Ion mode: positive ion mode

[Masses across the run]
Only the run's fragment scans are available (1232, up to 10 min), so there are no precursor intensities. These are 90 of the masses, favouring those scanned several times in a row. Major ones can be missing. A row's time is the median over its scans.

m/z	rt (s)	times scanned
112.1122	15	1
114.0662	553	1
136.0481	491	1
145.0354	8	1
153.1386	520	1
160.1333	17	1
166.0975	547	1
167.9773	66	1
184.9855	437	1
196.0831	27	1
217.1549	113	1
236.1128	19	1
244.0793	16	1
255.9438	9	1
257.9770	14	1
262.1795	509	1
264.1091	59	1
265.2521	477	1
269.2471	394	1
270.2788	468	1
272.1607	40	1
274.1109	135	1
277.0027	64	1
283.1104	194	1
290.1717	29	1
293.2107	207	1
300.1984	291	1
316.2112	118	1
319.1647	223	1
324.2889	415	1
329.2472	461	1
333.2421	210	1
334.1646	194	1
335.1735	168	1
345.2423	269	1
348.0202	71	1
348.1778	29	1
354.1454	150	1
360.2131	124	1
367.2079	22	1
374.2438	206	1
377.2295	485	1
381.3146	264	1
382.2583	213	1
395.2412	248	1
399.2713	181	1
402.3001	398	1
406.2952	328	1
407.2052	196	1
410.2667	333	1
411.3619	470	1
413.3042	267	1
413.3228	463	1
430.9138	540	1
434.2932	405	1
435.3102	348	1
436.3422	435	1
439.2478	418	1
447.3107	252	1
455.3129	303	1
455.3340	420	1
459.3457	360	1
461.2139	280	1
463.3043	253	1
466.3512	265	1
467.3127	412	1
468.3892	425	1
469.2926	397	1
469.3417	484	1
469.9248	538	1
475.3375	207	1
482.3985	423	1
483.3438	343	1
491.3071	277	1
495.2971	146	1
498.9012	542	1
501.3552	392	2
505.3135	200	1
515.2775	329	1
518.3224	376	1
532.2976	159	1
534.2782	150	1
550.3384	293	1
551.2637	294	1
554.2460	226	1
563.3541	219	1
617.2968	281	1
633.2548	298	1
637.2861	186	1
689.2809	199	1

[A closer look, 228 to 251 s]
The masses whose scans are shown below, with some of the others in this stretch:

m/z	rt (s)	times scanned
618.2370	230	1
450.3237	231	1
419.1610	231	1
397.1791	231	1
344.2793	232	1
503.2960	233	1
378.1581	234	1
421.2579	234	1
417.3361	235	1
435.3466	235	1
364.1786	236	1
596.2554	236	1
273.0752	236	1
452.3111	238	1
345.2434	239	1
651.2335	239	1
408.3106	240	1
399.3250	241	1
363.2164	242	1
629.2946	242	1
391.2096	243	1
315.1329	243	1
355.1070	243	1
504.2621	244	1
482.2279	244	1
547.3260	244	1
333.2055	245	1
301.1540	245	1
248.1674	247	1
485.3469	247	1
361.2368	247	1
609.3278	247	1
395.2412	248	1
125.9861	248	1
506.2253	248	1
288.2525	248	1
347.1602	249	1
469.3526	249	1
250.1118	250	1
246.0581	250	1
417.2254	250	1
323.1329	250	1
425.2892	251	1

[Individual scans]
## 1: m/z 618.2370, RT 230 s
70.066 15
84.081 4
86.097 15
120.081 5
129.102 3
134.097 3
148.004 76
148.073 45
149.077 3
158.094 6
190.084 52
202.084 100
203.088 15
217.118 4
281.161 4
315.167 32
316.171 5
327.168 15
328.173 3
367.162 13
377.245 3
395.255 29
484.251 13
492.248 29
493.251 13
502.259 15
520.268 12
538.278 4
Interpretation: C26H45NNaO10S2+; most likely C26H45NO10S2 as [M+Na]+. No structure assigned. Estimated probability 0.96.
Annotated peaks: 202.084: C10H13NNaO2+; 190.084: C9H13NNaO2+; 158.094: C9H13NNa+; 148.073: C7H11NNaO+; 120.081: C8H10N+; 86.097: C5H12N+; 84.081: C5H10N+; 70.066: C4H8N+

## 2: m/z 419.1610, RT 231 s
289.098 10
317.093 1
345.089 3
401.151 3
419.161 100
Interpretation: C19H28N2NaO5S+; most likely C19H28N2O5S as [M+Na]+. No structure assigned. Estimated probability 0.96.
Annotated peaks: 419.161: C19H28N2NaO5S+ precursor; 401.151: C19H26N2NaO4S+ (H2O lost); 345.089: C15H18N2NaO4S+ (C4H10O lost); 317.093: C14H18N2NaO3S+ (C5H10O2 lost); 289.098: C13H18N2NaO2S+ (C6H10O3 lost)
Possible structures for C19H28N2O5S [M+Na]+ (probability): CC(C)(CO)C(O)C(=O)NCCC(=O)NCCSC(=O)Cc1ccccc1 (in silico) (21%); other (79%)

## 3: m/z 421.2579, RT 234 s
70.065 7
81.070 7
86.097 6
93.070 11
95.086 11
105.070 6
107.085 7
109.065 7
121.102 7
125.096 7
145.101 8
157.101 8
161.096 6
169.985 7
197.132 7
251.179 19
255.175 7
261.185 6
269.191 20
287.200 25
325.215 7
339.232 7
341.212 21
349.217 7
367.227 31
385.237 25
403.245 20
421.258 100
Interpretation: Level 4: C24H37O6+.
Annotated peaks: 421.258: C24H37O6+ precursor; 385.237: C24H33O4+ (2 H2O lost); 367.227: C24H31O3+ (3 H2O lost); 349.217: C24H29O2+; 341.212: C22H29O3+; 339.232: C23H31O2+; 325.215: C22H29O2+; 287.200: C19H27O2+ (C5H10O4 lost); 269.191: C19H25O+ (C5H12O5 lost); 261.185: C17H25O2+ (C7H12O4 lost); 255.175: C18H23O+ (C6H14O5 lost); 197.132: C15H17+; 161.096: C11H13O+; 157.101: C12H13+; 145.101: C11H13+; 125.096: C8H13O+; 121.102: C9H13+; 109.065: C7H9O+; 107.085: C8H11+; 105.070: C8H9+; 95.086: C7H11+; 93.070: C7H9+; 81.070: C6H9+

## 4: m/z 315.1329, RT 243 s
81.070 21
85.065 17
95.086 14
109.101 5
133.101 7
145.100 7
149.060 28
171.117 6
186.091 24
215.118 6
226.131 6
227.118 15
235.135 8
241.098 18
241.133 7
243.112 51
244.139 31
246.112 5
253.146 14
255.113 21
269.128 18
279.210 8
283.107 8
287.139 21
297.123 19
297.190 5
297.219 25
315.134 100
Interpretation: Best ion formula, uncertain: C17H19N2O4+. A better scan would help confirm this. Estimated probability 0.86.
Annotated peaks: 315.134: C17H19N2O4+ precursor; 297.123: C17H17N2O3+ (H2O lost); 287.139: C16H19N2O3+ (CO lost); 283.107: C16H15N2O3+ (CH4O lost); 269.128: C16H17N2O2+ (CH2O2 lost); 255.113: C15H15N2O2+ (C2H4O2 lost); 246.112: C14H16NO3+ (C3H3NO lost); 243.112: C14H15N2O2+ (C3H4O2 lost); 241.133: C15H17N2O+ (C2H2O3 lost); 241.098: C14H13N2O2+ (C3H6O2 lost); 227.118: C14H15N2O+ (C3H4O3 lost); 215.118: C13H15N2O+ (C4H4O3 lost); 186.091: C12H12NO+ (C5H7NO3 lost); 171.117: C13H15+ (C4H4N2O4 lost); 149.060: C9H9O2+ (C8H10N2O2 lost); 145.100: C11H13+ (C6H6N2O4 lost); 133.101: C10H13+ (C7H6N2O4 lost); 109.101: C8H13+; 95.086: C7H11+; 85.065: C5H9O+; 81.070: C6H9+

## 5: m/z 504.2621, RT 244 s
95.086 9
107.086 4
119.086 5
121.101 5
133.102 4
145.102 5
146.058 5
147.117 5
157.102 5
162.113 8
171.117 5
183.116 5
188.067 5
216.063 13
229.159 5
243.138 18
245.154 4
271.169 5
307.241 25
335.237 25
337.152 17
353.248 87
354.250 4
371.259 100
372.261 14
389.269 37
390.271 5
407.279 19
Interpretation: C24H42NO8S+; most likely C24H38O8S as [M+NH4]+. No structure assigned.

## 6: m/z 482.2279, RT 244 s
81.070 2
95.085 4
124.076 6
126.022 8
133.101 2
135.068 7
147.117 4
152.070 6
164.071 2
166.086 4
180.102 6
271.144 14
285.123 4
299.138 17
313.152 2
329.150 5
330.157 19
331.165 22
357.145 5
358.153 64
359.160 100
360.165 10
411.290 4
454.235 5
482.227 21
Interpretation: C26H32N3O6+; most likely C26H31N3O6 as [M+H]+. No structure assigned. Estimated probability 0.78.
Annotated peaks: 482.227: C26H32N3O6+ precursor; 454.235: C25H32N3O5+ (CO lost); 359.160: C19H23N2O5+ (C7H9NO lost); 358.153: C19H22N2O5+•; 357.145: C19H21N2O5+ (C7H11NO lost); 331.165: C18H23N2O4+ (C8H9NO2 lost); 330.157: C18H22N2O4+•; 329.150: C18H21N2O4+ (C8H11NO2 lost); 299.138: C14H21NO6+•; 271.144: C16H19N2O2+; 180.102: C10H14NO2+; 166.086: C9H12NO2+; 152.070: C8H10NO2+; 124.076: C7H10NO+

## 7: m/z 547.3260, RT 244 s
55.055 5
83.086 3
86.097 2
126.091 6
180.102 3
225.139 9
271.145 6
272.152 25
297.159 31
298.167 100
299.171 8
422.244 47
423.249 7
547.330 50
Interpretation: Fragments with one fitting formula: 126.091 C7H12NO+, 55.055 C4H7+. Formula: undetermined. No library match.

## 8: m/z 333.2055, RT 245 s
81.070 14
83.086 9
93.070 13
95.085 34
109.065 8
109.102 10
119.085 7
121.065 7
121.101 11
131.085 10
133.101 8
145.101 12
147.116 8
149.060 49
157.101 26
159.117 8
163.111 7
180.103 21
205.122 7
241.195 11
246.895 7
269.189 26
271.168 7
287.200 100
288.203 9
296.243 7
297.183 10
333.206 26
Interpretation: C20H29O4+; most likely C20H28O4 as [M+H]+. No structure assigned. Estimated probability 0.93.
Annotated peaks: 333.206: C20H29O4+ precursor; 287.200: C19H27O2+ (CH2O2 lost); 269.189: C19H25O+ (CH2O2 + H2O lost); 241.195: C18H25+ (C2H4O4 lost); 205.122: C13H17O2+ (C7H12O2 lost); 159.117: C12H15+ (C8H14O4 lost); 157.101: C12H13+ (C8H16O4 lost); 149.060: C9H9O2+ (C11H20O2 lost); 147.116: C11H15+ (C9H14O4 lost); 145.101: C11H13+ (C9H16O4 lost); 133.101: C10H13+; 131.085: C10H11+; 121.101: C9H13+; 121.065: C8H9O+; 119.085: C9H11+; 109.102: C8H13+; 109.065: C7H9O+; 95.085: C7H11+; 93.070: C7H9+; 83.086: C6H11+; 81.070: C6H9+
Possible structures for C20H28O4 [M+H]+ (probability): Gibberellin A12, C=C1CC23CC1CCC2C1(C)CCCC(C)(C(=O)O)C1C3C(=O)O (39%); pinusolidic acid, C=C1CCC2C(C)(C(=O)O)CCCC2(C)C1CCC1=CCOC1=O (7%); CC1CCC2(C)C(C(=O)O)=CCCC2C1(C)CCC1=CC(=O)OC1 (5%); CC1CCC2C3(C)CCCC2(OC3=O)C1(C)CCC1=CC(=O)OC1 (4%); CC1CCC2(C)C(C(=O)O)=CCCC2C1(C)CCC1=CCOC1=O (3%); other (42%)

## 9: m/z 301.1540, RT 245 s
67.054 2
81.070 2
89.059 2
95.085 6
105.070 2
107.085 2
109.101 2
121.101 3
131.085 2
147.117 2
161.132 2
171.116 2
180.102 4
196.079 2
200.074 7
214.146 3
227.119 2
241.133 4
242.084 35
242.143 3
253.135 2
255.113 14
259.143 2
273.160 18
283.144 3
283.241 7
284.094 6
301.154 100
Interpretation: Precursor loses CO to 273.160, C2H6O to 255.113, C2H4O2 to 241.133. Fragments with one fitting formula: 147.117 C11H15+, 121.101 C9H13+, 109.101 C8H13+, 107.085 C8H11+, 105.070 C8H9+, 95.085 C7H11+, 89.059 C4H9O2+, 81.070 C6H9+, 67.054 C5H7+. Formula: undetermined. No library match.

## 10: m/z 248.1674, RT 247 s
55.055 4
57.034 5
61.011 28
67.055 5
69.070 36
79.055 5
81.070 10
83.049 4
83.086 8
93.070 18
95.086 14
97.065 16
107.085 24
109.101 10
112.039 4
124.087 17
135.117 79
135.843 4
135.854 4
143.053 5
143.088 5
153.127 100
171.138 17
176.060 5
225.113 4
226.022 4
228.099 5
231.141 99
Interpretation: Composition C12H26NO2S+; not identified further. Estimated probability 0.98.
Annotated peaks: 231.141: C12H23O2S+ (NH3 lost); 171.138: C10H19O2+ (C2H7NS lost); 153.127: C10H17O+; 143.088: C8H15S+ (C4H11NO2 lost); 135.117: C10H15+; 109.101: C8H13+; 107.085: C8H11+; 97.065: C6H9O+; 95.086: C7H11+; 93.070: C7H9+; 83.086: C6H11+ (C6H15NO2S lost); 83.049: C5H7O+; 81.070: C6H9+; 79.055: C6H7+; 69.070: C5H9+ (C7H17NO2S lost); 67.055: C5H7+; 61.011: C2H5S+ (C10H21NO2 lost); 57.034: C3H5O+ (C9H21NOS lost); 55.055: C4H7+ (C8H19NO2S lost)

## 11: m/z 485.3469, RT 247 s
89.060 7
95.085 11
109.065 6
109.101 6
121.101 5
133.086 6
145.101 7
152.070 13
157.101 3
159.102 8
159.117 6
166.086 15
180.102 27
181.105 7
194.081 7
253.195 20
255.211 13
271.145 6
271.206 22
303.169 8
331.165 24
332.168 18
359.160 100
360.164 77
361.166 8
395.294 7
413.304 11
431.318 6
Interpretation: Best ion formula, uncertain: C27H49O7+. The call may need more than this one scan. Some main peaks are unassigned, so the spectrum may be mixed.

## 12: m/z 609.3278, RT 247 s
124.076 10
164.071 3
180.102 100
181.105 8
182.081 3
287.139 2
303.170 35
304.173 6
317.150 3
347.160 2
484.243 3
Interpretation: Best ion formula, uncertain: C33H45N4O7+. Estimated probability 0.87. Likely class: Tetrapyrroles and derivatives.
Annotated peaks: 303.170: C17H23N2O3+; 180.102: C10H14NO2+; 124.076: C7H10NO+

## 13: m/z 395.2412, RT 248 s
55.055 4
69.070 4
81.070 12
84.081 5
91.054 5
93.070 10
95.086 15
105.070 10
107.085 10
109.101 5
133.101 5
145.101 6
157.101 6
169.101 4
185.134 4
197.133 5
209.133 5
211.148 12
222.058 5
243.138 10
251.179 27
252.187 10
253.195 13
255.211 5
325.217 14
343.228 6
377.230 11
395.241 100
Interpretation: Fragments with one fitting formula: 169.101 C13H13+, 157.101 C12H13+, 145.101 C11H13+, 133.101 C10H13+, 109.101 C8H13+, 107.085 C8H11+, 105.070 C8H9+, 95.086 C7H11+, 93.070 C7H9+, 91.054 C7H7+, 84.081 C5H10N+, 81.070 C6H9+, 69.070 C5H9+, 55.055 C4H7+. Possible markers: 91.054 (benzyl or tropylium), 84.081 (lysine or pipecolate immonium). Formula: undetermined. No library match.

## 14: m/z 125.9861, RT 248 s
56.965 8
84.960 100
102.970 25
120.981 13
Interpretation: Probably not a sample metabolite as such: calcium adduct ion, CaC3H4NO2+. Estimated probability 0.65.

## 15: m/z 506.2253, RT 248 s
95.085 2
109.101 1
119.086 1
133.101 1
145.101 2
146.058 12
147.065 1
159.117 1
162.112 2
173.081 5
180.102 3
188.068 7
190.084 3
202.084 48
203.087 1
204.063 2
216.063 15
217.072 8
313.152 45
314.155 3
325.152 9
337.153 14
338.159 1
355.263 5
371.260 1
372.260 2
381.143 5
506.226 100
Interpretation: C26H33N3NaO6+; most likely C26H33N3O6 as [M+Na]+. No structure assigned. Estimated probability 0.84.
Annotated peaks: 506.226: C26H33N3NaO6+ precursor; 381.143: C19H22N2NaO5+ (C7H11NO lost); 337.153: C18H22N2NaO3+ (C8H11NO3 lost); 325.152: C17H22N2NaO3+ (C9H11NO3 lost); 313.152: C16H22N2NaO3+ (C10H11NO3 lost); 217.072: C9H13O6+; 216.063: C10H11NNaO3+; 202.084: C10H13NNaO2+; 190.084: C9H13NNaO2+; 188.068: C9H11NNaO2+; 180.102: C10H14NO2+; 173.081: C8H13O4+; 146.058: C7H9NNaO+

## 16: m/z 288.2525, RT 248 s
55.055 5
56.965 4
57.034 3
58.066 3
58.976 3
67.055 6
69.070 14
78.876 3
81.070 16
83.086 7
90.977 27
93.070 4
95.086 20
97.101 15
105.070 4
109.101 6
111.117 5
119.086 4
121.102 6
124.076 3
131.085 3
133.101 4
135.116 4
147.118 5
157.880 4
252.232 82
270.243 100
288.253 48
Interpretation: Tentatively the lipid SPB 16:1;O3 (C16H33NO3, [M+H]+). Estimated probability 0.51.
Annotated peaks: 288.253: C16H34NO3+ precursor; 270.243: C16H32NO2+ (H2O lost); 252.232: C16H30NO+ (2 H2O lost); 147.118: C11H15+; 133.101: C10H13+; 121.102: C9H13+; 119.086: C9H11+; 111.117: C8H15+ (C8H19NO3 lost); 109.101: C8H13+; 105.070: C8H9+; 97.101: C7H13+ (C9H21NO3 lost); 95.086: C7H11+; 83.086: C6H11+; 81.070: C6H9+; 69.070: C5H9+; 67.055: C5H7+; 55.055: C4H7+

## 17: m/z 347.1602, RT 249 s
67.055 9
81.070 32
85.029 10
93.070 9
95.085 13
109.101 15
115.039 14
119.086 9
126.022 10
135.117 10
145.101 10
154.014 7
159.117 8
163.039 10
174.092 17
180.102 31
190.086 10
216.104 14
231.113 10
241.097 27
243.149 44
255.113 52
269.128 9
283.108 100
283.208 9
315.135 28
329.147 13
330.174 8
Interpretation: C18H23N2O5+; most likely C18H22N2O5 as [M+H]+. No structure assigned. Estimated probability 0.77.
Annotated peaks: 315.135: C17H19N2O4+ (CH4O lost); 283.108: C16H15N2O3+; 269.128: C16H17N2O2+ (C2H6O3 lost); 255.113: C15H15N2O2+ (C3H8O3 lost); 243.149: C15H19N2O+ (C3H4O4 lost); 241.097: C14H13N2O2+ (C4H10O3 lost); 231.113: C13H15N2O2+ (C5H8O3 lost); 190.086: C11H12NO2+ (C7H11NO3 lost); 180.102: C10H14NO2+ (C8H9NO3 lost); 174.092: C11H12NO+ (C7H11NO4 lost); 163.039: C9H7O3+ (C9H16N2O2 lost); 159.117: C12H15+ (C6H8N2O5 lost); 154.014: C6H4NO4+ (C12H19NO lost); 145.101: C11H13+; 135.117: C10H15+; 119.086: C9H11+; 115.039: C5H7O3+; 109.101: C8H13+; 95.085: C7H11+; 93.070: C7H9+; 85.029: C4H5O2+; 81.070: C6H9+; 67.055: C5H7+

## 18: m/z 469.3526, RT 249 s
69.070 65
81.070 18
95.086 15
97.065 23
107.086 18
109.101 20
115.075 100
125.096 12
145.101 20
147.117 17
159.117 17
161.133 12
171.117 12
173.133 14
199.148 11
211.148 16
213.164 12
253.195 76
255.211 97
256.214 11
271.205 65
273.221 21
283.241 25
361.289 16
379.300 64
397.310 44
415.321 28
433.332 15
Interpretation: C27H49O6+; most likely C27H48O6 as [M+H]+. No structure assigned. Estimated probability 0.97. Likely class: Steroids and steroid derivatives.
Annotated peaks: 433.332: C27H45O4+ (2 H2O lost); 415.321: C27H43O3+ (3 H2O lost); 397.310: C27H41O2+; 379.300: C27H39O+; 255.211: C19H27+; 253.195: C19H25+; 213.164: C16H21+; 211.148: C16H19+; 199.148: C15H19+; 173.133: C13H17+; 171.117: C13H15+; 161.133: C12H17+; 159.117: C12H15+; 147.117: C11H15+; 145.101: C11H13+; 125.096: C8H13O+; 115.075: C6H11O2+; 109.101: C8H13+; 107.086: C8H11+; 97.065: C6H9O+; 95.086: C7H11+; 81.070: C6H9+; 69.070: C5H9+

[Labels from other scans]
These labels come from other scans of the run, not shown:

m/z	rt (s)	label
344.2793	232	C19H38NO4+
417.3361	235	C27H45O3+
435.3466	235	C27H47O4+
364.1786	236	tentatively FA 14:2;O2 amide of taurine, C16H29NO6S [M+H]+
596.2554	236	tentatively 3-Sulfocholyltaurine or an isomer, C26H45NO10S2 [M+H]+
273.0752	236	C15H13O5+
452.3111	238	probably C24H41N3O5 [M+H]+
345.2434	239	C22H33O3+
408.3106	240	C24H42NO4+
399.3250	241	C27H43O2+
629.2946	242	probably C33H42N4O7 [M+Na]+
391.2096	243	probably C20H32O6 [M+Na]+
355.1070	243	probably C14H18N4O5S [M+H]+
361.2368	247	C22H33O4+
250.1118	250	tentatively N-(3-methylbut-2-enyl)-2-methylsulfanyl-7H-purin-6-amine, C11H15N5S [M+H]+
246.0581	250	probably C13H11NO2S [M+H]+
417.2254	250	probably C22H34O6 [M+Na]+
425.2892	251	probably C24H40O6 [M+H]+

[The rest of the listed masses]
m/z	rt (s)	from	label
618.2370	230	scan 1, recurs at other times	probably C26H45NO10S2 [M+Na]+ (perhaps background, or a peak's tail)
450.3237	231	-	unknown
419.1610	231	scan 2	probably C19H28N2O5S [M+Na]+
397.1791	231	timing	probably [M+H]+ of the molecule that gives 419.1610 (C19H28N2O5S)
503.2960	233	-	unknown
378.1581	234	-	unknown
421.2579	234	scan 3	C24H37O6+
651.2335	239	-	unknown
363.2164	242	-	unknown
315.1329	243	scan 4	tentatively C17H19N2O4+
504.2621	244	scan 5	probably C24H38O8S [M+NH4]+
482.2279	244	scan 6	probably C26H31N3O6 [M+H]+
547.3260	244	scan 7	unknown
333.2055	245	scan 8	probably C20H28O4 [M+H]+
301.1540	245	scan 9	unknown
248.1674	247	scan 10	C12H26NO2S+
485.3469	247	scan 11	tentatively C27H49O7+ (the spectrum may be mixed)
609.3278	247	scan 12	tentatively C33H45N4O7+
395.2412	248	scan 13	unknown
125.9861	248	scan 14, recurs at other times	probably a calcium adduct ion (perhaps background, or a peak's tail)
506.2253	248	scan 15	probably C26H33N3O6 [M+Na]+
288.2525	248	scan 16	tentatively SPB 16:1;O3, C16H33NO3 [M+H]+
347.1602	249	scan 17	probably C18H22N2O5 [M+H]+
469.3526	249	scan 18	probably C27H48O6 [M+H]+
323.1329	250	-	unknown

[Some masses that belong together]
- At 231 s, 2 masses probably come from one molecule, C19H28N2O5S: 419.1610 [M+Na]+ and 397.1791 [M+H]+.